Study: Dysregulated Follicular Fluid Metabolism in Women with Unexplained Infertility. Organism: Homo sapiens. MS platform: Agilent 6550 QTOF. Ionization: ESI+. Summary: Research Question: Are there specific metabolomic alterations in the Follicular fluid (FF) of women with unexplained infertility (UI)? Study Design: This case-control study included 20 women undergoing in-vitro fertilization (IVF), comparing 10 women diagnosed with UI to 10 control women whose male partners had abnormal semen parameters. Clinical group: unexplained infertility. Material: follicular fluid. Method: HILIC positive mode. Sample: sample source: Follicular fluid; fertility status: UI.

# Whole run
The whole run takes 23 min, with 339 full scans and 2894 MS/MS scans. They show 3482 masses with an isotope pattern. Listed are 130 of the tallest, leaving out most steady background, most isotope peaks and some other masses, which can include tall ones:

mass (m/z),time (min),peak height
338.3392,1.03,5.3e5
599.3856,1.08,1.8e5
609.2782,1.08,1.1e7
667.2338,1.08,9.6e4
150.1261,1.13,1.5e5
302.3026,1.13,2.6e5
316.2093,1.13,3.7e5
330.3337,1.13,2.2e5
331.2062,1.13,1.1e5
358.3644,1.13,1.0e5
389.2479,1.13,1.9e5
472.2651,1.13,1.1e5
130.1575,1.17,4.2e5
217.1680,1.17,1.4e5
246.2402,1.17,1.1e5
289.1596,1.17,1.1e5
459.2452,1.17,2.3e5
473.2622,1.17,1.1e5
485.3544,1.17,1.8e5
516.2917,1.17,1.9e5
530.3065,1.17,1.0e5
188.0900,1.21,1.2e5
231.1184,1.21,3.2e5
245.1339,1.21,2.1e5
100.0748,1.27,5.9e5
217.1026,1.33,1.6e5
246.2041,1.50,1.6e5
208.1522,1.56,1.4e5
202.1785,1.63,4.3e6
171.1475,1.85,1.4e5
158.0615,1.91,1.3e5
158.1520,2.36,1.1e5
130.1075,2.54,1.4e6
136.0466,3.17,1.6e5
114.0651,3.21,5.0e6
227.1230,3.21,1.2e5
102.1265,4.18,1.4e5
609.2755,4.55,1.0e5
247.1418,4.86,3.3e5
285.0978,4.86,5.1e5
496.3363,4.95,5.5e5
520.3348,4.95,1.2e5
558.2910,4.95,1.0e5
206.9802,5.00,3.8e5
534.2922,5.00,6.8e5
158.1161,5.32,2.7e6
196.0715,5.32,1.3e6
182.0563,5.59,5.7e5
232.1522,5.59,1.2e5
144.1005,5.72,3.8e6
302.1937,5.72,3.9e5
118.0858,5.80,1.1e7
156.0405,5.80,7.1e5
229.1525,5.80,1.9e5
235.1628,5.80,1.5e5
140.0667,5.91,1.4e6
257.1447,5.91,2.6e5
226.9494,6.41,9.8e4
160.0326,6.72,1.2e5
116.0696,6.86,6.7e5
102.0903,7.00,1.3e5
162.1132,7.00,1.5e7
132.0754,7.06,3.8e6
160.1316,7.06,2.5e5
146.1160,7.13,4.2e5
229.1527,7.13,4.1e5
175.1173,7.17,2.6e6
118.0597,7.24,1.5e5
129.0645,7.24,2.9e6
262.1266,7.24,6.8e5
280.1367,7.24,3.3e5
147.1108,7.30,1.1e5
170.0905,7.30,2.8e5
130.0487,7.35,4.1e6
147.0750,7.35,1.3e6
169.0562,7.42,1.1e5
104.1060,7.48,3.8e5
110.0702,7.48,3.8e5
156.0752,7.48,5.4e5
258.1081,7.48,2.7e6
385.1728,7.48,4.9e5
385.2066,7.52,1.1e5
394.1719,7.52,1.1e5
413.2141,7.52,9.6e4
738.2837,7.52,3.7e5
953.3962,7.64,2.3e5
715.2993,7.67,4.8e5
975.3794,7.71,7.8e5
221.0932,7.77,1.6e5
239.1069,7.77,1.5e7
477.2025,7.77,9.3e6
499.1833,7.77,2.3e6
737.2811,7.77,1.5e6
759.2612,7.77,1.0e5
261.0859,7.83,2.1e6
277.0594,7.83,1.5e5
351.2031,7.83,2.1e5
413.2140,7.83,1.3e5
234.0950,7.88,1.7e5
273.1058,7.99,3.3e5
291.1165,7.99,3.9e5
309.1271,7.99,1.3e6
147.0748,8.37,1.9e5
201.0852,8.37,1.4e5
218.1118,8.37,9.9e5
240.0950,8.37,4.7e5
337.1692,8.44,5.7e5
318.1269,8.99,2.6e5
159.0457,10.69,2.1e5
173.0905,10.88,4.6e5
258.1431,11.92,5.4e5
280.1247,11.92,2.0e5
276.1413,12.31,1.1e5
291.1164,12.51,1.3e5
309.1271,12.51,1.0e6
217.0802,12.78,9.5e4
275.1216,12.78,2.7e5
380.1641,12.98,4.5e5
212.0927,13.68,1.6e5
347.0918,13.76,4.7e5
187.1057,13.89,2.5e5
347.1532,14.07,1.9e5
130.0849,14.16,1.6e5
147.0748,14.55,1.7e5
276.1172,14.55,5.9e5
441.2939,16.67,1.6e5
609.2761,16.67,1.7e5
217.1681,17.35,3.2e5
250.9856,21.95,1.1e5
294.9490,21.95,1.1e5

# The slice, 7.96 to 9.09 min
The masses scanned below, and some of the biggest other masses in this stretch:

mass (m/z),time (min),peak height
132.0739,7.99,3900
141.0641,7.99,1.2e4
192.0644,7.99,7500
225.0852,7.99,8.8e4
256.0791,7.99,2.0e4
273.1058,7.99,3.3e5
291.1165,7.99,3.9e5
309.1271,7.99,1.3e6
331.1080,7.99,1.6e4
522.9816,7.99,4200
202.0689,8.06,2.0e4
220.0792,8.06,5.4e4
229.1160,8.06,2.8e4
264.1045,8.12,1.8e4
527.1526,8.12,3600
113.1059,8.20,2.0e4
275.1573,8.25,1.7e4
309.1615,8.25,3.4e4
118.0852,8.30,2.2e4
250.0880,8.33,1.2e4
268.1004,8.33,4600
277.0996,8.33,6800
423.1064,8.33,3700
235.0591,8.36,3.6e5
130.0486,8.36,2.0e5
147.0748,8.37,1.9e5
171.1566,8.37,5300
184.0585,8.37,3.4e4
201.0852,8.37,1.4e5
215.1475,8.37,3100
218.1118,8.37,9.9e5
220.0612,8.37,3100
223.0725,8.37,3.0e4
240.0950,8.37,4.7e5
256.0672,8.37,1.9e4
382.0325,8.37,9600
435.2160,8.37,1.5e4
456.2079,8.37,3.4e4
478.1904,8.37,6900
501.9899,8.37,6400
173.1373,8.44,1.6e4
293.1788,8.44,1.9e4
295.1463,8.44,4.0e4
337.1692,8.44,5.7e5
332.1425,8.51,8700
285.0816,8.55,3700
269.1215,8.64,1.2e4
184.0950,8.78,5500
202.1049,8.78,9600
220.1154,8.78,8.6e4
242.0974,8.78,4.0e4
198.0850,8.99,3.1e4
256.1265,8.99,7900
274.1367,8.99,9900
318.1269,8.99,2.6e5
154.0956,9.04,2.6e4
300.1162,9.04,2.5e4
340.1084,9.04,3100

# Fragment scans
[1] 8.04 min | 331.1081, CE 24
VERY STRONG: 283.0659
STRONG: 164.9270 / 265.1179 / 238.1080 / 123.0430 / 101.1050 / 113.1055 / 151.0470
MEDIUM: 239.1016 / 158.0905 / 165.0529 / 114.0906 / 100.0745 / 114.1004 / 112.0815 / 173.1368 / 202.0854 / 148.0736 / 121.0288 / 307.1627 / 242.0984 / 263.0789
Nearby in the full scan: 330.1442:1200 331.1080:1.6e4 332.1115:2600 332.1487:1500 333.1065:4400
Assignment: Ion formula C11H20N2NaO8+; adduct and structure open. This ion alone may not settle the call.

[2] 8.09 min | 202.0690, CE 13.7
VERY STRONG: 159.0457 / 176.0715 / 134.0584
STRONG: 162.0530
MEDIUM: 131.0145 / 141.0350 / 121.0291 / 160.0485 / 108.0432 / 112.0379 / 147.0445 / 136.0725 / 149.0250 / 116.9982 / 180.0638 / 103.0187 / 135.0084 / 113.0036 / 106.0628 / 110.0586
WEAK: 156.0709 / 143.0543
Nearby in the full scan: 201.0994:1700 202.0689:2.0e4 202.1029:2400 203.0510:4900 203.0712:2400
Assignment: Tentative composition C8H12NO5+. Possibly formed in the source. Some main peaks are unassigned, so the spectrum may be mixed.

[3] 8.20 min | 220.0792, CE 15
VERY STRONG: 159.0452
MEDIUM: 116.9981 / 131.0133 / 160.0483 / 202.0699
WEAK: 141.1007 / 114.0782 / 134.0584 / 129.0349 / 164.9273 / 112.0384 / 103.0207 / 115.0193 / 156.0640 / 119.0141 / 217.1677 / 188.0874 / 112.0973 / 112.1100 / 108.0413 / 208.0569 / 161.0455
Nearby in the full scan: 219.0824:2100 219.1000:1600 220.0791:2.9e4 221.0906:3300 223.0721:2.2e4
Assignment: By mass alone: 112.0384 C5H6NO2+.

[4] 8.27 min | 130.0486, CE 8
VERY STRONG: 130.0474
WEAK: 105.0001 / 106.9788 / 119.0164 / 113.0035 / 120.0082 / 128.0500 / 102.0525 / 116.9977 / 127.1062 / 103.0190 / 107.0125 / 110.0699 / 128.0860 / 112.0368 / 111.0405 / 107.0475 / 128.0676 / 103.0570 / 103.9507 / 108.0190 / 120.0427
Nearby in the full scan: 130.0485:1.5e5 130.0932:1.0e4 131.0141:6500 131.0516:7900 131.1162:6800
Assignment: Tentative composition C5H8NO3+. Possibly formed in the source.

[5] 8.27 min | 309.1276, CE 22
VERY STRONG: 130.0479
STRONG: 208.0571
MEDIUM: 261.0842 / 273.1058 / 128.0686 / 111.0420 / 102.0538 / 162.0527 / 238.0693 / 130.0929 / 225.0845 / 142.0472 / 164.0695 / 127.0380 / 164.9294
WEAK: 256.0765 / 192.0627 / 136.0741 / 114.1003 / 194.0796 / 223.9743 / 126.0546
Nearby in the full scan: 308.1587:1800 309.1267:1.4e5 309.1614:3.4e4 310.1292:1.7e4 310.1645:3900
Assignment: [M+H]+ of C11H20N2O8; a weak lead is NC(=O)CCC(NCC(=O)C(O)C(O)C(O)CO)C(=O)O or something close to it.
Ranked candidates for C11H20N2O8 [M+H]+:
NC(=O)CCC(NCC(=O)C(O)C(O)C(O)CO)C(=O)O 31%
something else 69%
Annotated peaks:
102.0538: C4H8NO2+
126.0546: C6H8NO2+ loss of C5H13NO6
127.0380: C6H7O3+ loss of C5H14N2O5
128.0686: C6H10NO2+ loss of C5H11NO6
130.0479: C5H8NO3+ loss of C6H13NO5
136.0741: C8H10NO+
162.0527: C9H8NO2+
164.0695: C9H10NO2+
194.0796: C10H12NO3+
225.0845: C10H13N2O4+
238.0693: C11H12NO5+
273.1058: C11H17N2O6+ loss of 2 H2O

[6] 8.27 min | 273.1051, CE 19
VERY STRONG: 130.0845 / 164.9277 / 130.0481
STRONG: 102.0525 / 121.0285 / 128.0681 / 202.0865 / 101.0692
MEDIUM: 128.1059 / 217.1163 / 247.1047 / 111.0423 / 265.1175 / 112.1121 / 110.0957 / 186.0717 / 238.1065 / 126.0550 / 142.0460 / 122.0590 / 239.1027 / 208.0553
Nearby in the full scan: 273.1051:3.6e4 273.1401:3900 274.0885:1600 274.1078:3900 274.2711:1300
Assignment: Appears at about the same time as scan 5, and the two masses fit one molecule, C11H20N2O8, as [M+H]+ there and [M+H-2H2O]+ here. That would make the ion C11H17N2O6+.

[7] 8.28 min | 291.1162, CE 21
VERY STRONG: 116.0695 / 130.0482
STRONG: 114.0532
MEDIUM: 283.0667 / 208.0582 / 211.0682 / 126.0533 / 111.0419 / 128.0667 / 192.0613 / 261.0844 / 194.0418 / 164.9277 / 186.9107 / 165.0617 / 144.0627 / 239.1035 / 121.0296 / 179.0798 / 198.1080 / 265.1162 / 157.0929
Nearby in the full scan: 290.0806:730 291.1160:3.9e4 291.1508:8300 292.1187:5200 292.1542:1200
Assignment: Tentative composition C11H19N2O7+.

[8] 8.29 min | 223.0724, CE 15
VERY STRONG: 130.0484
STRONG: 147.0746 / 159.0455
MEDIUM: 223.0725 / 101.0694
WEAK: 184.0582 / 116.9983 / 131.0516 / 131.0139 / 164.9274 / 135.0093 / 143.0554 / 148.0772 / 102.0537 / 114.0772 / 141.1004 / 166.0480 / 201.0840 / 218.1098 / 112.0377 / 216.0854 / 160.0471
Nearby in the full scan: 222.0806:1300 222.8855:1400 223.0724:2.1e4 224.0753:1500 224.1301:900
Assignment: By mass alone: 147.0746 C5H11N2O3+, 130.0484 C5H8NO3+, 101.0694 C4H9N2O+. Formula candidates: C7H15N2O4S+ 0.20.

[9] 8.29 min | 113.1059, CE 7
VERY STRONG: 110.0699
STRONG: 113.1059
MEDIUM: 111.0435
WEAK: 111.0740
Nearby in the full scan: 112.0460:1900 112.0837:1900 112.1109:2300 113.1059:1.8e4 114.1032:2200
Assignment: Tentative composition C6H13N2+. Possibly formed in the source. Some main peaks are unassigned, so the spectrum may be mixed.

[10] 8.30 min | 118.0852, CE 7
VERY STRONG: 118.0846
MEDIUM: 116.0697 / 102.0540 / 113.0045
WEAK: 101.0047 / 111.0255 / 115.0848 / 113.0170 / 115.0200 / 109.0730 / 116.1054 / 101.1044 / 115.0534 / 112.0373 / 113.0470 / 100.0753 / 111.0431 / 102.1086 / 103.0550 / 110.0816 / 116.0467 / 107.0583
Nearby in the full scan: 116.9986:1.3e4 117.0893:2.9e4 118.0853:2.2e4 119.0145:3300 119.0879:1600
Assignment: Ion formula C5H12NO2+; adduct and structure open. This scan alone may not settle the call.

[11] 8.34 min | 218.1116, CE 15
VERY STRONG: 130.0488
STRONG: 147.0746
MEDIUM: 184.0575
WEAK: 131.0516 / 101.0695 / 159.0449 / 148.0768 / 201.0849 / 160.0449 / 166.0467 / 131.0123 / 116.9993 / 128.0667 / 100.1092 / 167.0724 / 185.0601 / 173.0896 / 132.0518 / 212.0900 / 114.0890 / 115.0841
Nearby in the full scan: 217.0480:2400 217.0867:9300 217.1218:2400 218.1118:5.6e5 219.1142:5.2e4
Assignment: Likely formula C8H15N3O4 ([M+H]+, ion C8H16N3O4+). This scan alone may not settle the call.
Ranked candidates for C8H15N3O4 [M+H]+:
Alanyl-l-glutamine, CC(N)C(=O)NC(CCC(N)=O)C(=O)O 42%
something else 58%
Annotated peaks:
101.0695: C4H9N2O+ loss of C4H7NO3
130.0488: C5H8NO3+ loss of C3H8N2O
147.0746: C5H11N2O3+ loss of C3H5NO
201.0849: C8H13N2O4+ loss of NH3

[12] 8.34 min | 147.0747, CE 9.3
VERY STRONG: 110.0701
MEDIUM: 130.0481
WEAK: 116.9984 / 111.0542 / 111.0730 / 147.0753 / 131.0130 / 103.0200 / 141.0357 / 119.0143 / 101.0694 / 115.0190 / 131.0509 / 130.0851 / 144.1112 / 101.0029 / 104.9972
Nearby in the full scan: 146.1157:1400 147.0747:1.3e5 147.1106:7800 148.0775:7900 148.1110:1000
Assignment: Elutes with scan 11, whose fragments include this mass, so it may be a piece broken off in the ion source. Without that clue: Ion formula C5H11N2O3+; adduct and structure open. Possibly formed in the source.

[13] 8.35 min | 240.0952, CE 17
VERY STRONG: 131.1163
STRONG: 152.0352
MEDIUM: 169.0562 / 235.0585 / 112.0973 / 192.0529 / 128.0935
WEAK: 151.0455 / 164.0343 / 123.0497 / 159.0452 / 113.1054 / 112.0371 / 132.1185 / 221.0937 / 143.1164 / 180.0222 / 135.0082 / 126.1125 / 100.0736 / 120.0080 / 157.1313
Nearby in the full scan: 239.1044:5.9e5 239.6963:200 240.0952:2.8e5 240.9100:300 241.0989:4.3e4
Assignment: Elutes with scan 11, and the two masses fit one molecule, C8H15N3O4, as [M+H]+ there and [M+Na]+ here. [M+Na]+ of C8H15N3O4; probably Alanyl-l-glutamine, CC(N)C(=O)NC(CCC(N)=O)C(=O)O or a near isomer. This scan alone may not settle the call.
Annotated peaks:
113.1054: C6H13N2+ loss of C2H2NNaO4
131.1163: C6H15N2O+ loss of C2NNaO3
143.1164: C7H15N2O+ loss of CNNaO3
169.0562: C5H10N2NaO3+ loss of C3H5NO

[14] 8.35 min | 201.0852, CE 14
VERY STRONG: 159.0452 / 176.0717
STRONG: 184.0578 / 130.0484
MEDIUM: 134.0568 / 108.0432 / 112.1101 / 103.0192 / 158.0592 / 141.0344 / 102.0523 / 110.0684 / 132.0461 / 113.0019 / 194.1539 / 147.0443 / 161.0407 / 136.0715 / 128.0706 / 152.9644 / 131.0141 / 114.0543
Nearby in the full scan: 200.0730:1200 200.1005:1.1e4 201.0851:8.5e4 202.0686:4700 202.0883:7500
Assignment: Appears at about the same time as scan 11, and together they fit one molecule, C8H15N3O4, as [M+H]+ there and [M+H-NH3]+ here. So this ion is probably C8H13N2O4+.

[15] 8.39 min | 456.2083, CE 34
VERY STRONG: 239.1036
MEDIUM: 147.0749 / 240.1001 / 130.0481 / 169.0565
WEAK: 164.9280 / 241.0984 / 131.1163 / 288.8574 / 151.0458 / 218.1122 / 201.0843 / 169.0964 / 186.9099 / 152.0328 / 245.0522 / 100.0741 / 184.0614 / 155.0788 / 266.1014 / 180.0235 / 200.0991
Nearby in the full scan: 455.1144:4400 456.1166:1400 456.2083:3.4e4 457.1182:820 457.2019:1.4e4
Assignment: By mass alone: 147.0749 C5H11N2O3+, 130.0481 C5H8NO3+.

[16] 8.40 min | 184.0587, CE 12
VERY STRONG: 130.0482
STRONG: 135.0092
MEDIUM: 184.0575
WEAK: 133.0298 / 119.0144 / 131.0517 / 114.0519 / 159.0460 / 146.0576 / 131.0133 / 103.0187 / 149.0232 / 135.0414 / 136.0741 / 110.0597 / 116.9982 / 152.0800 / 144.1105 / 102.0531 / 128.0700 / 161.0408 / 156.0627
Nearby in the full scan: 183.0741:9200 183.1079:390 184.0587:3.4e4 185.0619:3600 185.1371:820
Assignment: Tentative composition C8H10NO4+. This scan alone may not settle the call.
Annotated peaks:
130.0482: C5H8NO3+ loss of C3H2O
184.0575: precursor

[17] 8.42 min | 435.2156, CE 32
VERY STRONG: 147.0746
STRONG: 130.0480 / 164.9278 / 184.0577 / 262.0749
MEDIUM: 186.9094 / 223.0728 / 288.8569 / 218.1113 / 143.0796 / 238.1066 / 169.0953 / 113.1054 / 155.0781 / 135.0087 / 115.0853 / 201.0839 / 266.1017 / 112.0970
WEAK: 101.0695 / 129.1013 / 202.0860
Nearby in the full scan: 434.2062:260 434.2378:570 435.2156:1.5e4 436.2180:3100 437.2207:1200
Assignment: Elutes with scan 11, and the two masses fit one molecule, C8H15N3O4, as [M+H]+ there and [2M+H]+ here. So this ion is probably C16H31N6O8+.
Annotated peaks:
101.0695: C4H9N2O+
113.1054: C6H13N2+
115.0853: C5H11N2O+
129.1013: C6H13N2O+
130.0480: C5H8NO3+
143.0796: C6H11N2O2+
147.0746: C5H11N2O3+
155.0781: C5H9N5O+•
169.0953: C8H13N2O2+
184.0577: C6H8N4O3+•
201.0839: C6H11N5O3+•
218.1113: C8H16N3O4+
262.0749: C7H12N5O6+ loss of C9H19NO2

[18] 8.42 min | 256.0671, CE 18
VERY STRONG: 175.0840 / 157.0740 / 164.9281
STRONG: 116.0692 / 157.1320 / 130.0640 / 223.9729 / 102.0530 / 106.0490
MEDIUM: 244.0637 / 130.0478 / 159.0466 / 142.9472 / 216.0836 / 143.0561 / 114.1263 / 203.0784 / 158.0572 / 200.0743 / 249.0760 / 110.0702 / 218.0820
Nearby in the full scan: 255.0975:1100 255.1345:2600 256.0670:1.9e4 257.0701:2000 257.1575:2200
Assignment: Elutes with scan 13, and together they fit one molecule, C8H15N3O4, as [M+Na]+ there and [M+K]+ here. The ion is then C8H15KN3O4+.

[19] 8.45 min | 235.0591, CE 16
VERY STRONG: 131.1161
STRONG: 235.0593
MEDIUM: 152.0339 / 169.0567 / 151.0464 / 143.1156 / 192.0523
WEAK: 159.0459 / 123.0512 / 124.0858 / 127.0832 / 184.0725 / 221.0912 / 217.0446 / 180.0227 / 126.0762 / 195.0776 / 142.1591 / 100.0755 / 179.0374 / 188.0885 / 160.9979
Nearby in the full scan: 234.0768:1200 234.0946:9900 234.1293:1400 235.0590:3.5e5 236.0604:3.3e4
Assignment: Precursor loses HNCO to 192.0523. By mass alone: 124.0858 C6H10N3+.

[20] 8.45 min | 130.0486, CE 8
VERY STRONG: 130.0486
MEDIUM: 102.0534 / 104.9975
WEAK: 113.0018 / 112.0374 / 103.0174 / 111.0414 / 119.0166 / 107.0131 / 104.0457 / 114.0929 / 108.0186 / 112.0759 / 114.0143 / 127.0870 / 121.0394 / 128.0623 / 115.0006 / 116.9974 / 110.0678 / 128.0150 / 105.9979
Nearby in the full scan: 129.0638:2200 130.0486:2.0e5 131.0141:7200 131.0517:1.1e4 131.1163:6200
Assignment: Ion formula C5H8NO3+; adduct and structure open.

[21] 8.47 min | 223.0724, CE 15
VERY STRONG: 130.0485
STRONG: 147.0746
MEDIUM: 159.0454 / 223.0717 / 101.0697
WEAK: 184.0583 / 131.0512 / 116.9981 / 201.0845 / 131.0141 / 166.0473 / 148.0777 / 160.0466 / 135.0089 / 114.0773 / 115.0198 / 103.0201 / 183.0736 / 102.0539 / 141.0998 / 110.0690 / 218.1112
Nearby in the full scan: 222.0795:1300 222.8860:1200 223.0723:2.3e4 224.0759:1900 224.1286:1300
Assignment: By mass alone: 147.0746 C5H11N2O3+, 130.0485 C5H8NO3+, 101.0697 C4H9N2O+. Formula candidates: C7H15N2O4S+ 0.27.

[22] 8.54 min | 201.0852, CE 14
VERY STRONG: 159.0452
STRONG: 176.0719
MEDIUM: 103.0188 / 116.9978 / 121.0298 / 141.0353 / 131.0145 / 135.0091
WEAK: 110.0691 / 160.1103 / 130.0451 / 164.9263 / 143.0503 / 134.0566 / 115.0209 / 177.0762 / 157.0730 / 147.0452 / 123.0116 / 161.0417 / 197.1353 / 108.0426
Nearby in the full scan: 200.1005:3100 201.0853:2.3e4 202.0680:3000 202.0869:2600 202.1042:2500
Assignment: Elutes with scan 11, and together they fit one molecule, C8H15N3O4, as [M+H]+ there and [M+H-NH3]+ here. So this ion is probably C8H13N2O4+.

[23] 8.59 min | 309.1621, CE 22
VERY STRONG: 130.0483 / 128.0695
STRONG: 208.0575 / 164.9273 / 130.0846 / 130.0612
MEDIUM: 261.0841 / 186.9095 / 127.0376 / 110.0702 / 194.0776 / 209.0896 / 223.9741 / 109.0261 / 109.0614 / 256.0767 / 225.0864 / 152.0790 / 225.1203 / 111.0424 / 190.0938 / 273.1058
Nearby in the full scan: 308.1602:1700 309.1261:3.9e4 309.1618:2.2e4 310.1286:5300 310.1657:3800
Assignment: By mass alone: 130.0483 C5H8NO3+, 110.0702 C5H8N3+. Possible markers: 110.0702 (histidine immonium). The spectrum may be mixed.

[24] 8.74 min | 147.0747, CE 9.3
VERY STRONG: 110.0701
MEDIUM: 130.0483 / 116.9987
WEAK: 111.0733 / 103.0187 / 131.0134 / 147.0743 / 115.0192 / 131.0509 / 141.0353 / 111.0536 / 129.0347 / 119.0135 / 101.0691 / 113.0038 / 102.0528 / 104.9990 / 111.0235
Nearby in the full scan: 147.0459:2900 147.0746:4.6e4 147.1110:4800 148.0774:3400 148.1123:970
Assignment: This mass peaks at the same time as that of scan 11, which has this ion among its fragments, so it may be a piece broken off in the ion source. Without that clue: Tentative composition C5H11N2O3+. This ion alone may not settle the call.

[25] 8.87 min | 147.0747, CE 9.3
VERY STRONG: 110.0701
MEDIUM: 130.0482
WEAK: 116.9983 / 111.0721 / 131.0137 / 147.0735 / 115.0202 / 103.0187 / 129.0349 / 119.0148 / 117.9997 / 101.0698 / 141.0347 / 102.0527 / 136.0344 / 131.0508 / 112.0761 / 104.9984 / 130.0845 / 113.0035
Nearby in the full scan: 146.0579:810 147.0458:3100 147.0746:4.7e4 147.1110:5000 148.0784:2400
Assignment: This mass peaks at the same time as that of scan 11, whose fragments include this mass, so it may be a piece broken off in the ion source. From this scan alone: Tentative composition C5H11N2O3+. This ion alone may not settle the call. Some main peaks are unassigned, so the spectrum may be mixed.

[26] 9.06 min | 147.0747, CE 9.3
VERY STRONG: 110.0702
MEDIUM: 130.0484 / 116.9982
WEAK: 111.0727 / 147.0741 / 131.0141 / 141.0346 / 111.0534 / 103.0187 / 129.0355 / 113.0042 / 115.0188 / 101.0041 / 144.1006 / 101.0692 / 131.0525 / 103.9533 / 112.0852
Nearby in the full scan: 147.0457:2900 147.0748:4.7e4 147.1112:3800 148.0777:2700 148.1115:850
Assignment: This mass peaks at the same time as that of scan 11, whose fragments include this mass, so it may be a piece formed before the scan. Without that clue: Tentative composition C5H11N2O3+. This ion alone may not settle the call. Some main peaks are unassigned, so the spectrum may be mixed.

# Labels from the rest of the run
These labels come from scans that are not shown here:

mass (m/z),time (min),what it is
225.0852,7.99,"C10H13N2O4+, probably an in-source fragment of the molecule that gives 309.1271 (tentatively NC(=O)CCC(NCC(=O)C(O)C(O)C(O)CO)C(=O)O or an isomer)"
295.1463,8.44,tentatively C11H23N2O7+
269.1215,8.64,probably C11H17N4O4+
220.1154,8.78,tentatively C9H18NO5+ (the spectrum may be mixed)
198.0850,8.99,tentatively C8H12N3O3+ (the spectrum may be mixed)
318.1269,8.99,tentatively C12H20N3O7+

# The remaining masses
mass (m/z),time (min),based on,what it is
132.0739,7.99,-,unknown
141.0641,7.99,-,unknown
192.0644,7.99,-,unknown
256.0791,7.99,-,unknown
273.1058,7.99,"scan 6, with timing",probably [M+H-2H2O]+ of the molecule that gives 309.1271 (tentatively NC(=O)CCC(NCC(=O)C(O)C(O)C(O)CO)C(=O)O or an isomer)
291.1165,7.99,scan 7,tentatively C11H19N2O7+
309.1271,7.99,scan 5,"tentatively NC(=O)CCC(NCC(=O)C(O)C(O)C(O)CO)C(=O)O or an isomer, C11H20N2O8 [M+H]+"
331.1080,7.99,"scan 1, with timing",probably [M+Na]+ of the molecule that gives 309.1271 (tentatively NC(=O)CCC(NCC(=O)C(O)C(O)C(O)CO)C(=O)O or an isomer)
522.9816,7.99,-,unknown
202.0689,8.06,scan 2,tentatively C8H12NO5+ (the spectrum may be mixed)
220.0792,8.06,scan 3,unknown
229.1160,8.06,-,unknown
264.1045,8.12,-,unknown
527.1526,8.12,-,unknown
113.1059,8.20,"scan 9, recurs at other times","tentatively C6H13N2+ (the spectrum may be mixed) (perhaps background, or a peak's tail)"
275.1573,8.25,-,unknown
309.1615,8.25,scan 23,unknown
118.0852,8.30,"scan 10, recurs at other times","probably C5H12NO2+ (perhaps background, or a peak's tail)"
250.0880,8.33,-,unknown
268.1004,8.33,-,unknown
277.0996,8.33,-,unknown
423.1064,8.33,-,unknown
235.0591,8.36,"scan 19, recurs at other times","unknown (perhaps background, or a peak's tail)"
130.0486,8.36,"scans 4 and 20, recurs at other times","tentatively C5H8NO3+ (perhaps background, or a peak's tail)"
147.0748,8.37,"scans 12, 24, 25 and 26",probably C5H11N2O3+
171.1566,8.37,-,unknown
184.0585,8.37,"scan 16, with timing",probably [M+H-NH3]+ of the molecule that gives 201.0852 (C8H12N2O4)
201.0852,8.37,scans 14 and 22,"probably C8H13N2O4+ (the spectrum may be mixed), which with 184.0585 fits [M+H]+ of C8H12N2O4"
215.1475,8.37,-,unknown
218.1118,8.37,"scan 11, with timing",probably [M+H]+ of the molecule that gives 240.0950 (likely Alanyl-l-glutamine or an isomer)
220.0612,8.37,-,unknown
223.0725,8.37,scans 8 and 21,unknown
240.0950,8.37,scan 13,"likely Alanyl-l-glutamine or an isomer, C8H15N3O4 [M+Na]+"
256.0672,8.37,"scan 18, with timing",probably [M+K]+ of the molecule that gives 240.0950 (likely Alanyl-l-glutamine or an isomer)
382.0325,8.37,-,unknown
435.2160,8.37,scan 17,tentatively C16H31N6O8+
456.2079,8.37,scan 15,unknown
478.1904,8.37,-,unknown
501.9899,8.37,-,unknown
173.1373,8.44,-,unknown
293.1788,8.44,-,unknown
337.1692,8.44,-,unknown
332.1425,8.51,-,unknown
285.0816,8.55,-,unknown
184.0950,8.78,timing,probably [M+H-2H2O]+ of the molecule that gives 220.1154 (tentatively C9H17NO5)
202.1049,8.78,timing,probably [M+H-H2O]+ of the molecule that gives 220.1154 (tentatively C9H17NO5)
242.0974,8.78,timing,probably [M+Na]+ of the molecule that gives 220.1154 (tentatively C9H17NO5)
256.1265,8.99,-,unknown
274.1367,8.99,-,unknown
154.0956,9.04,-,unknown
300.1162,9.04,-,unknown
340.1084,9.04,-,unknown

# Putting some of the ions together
- At 7.99 min, 4 masses probably come from one molecule, tentatively NC(=O)CCC(NCC(=O)C(O)C(O)C(O)CO)C(=O)O or an isomer (C11H20N2O8): 309.1271 [M+H]+, 331.1080 [M+Na]+, 273.1058 [M+H-2H2O]+ and 225.0852 fragment.
- At 8.37 min, 3 masses probably come from one molecule, likely Alanyl-l-glutamine or an isomer (C8H15N3O4): 240.0950 [M+Na]+, 218.1118 [M+H]+ and 256.0672 [M+K]+.
- At 8.37 min, 2 masses probably come from one molecule, C8H12N2O4: 201.0852 [M+H]+ and 184.0585 [M+H-NH3]+.
- At 8.78 min, 4 masses probably come from one molecule, C9H17NO5: 220.1154 [M+H]+, 242.0974 [M+Na]+, 202.1049 [M+H-H2O]+ and 184.0950 [M+H-2H2O]+.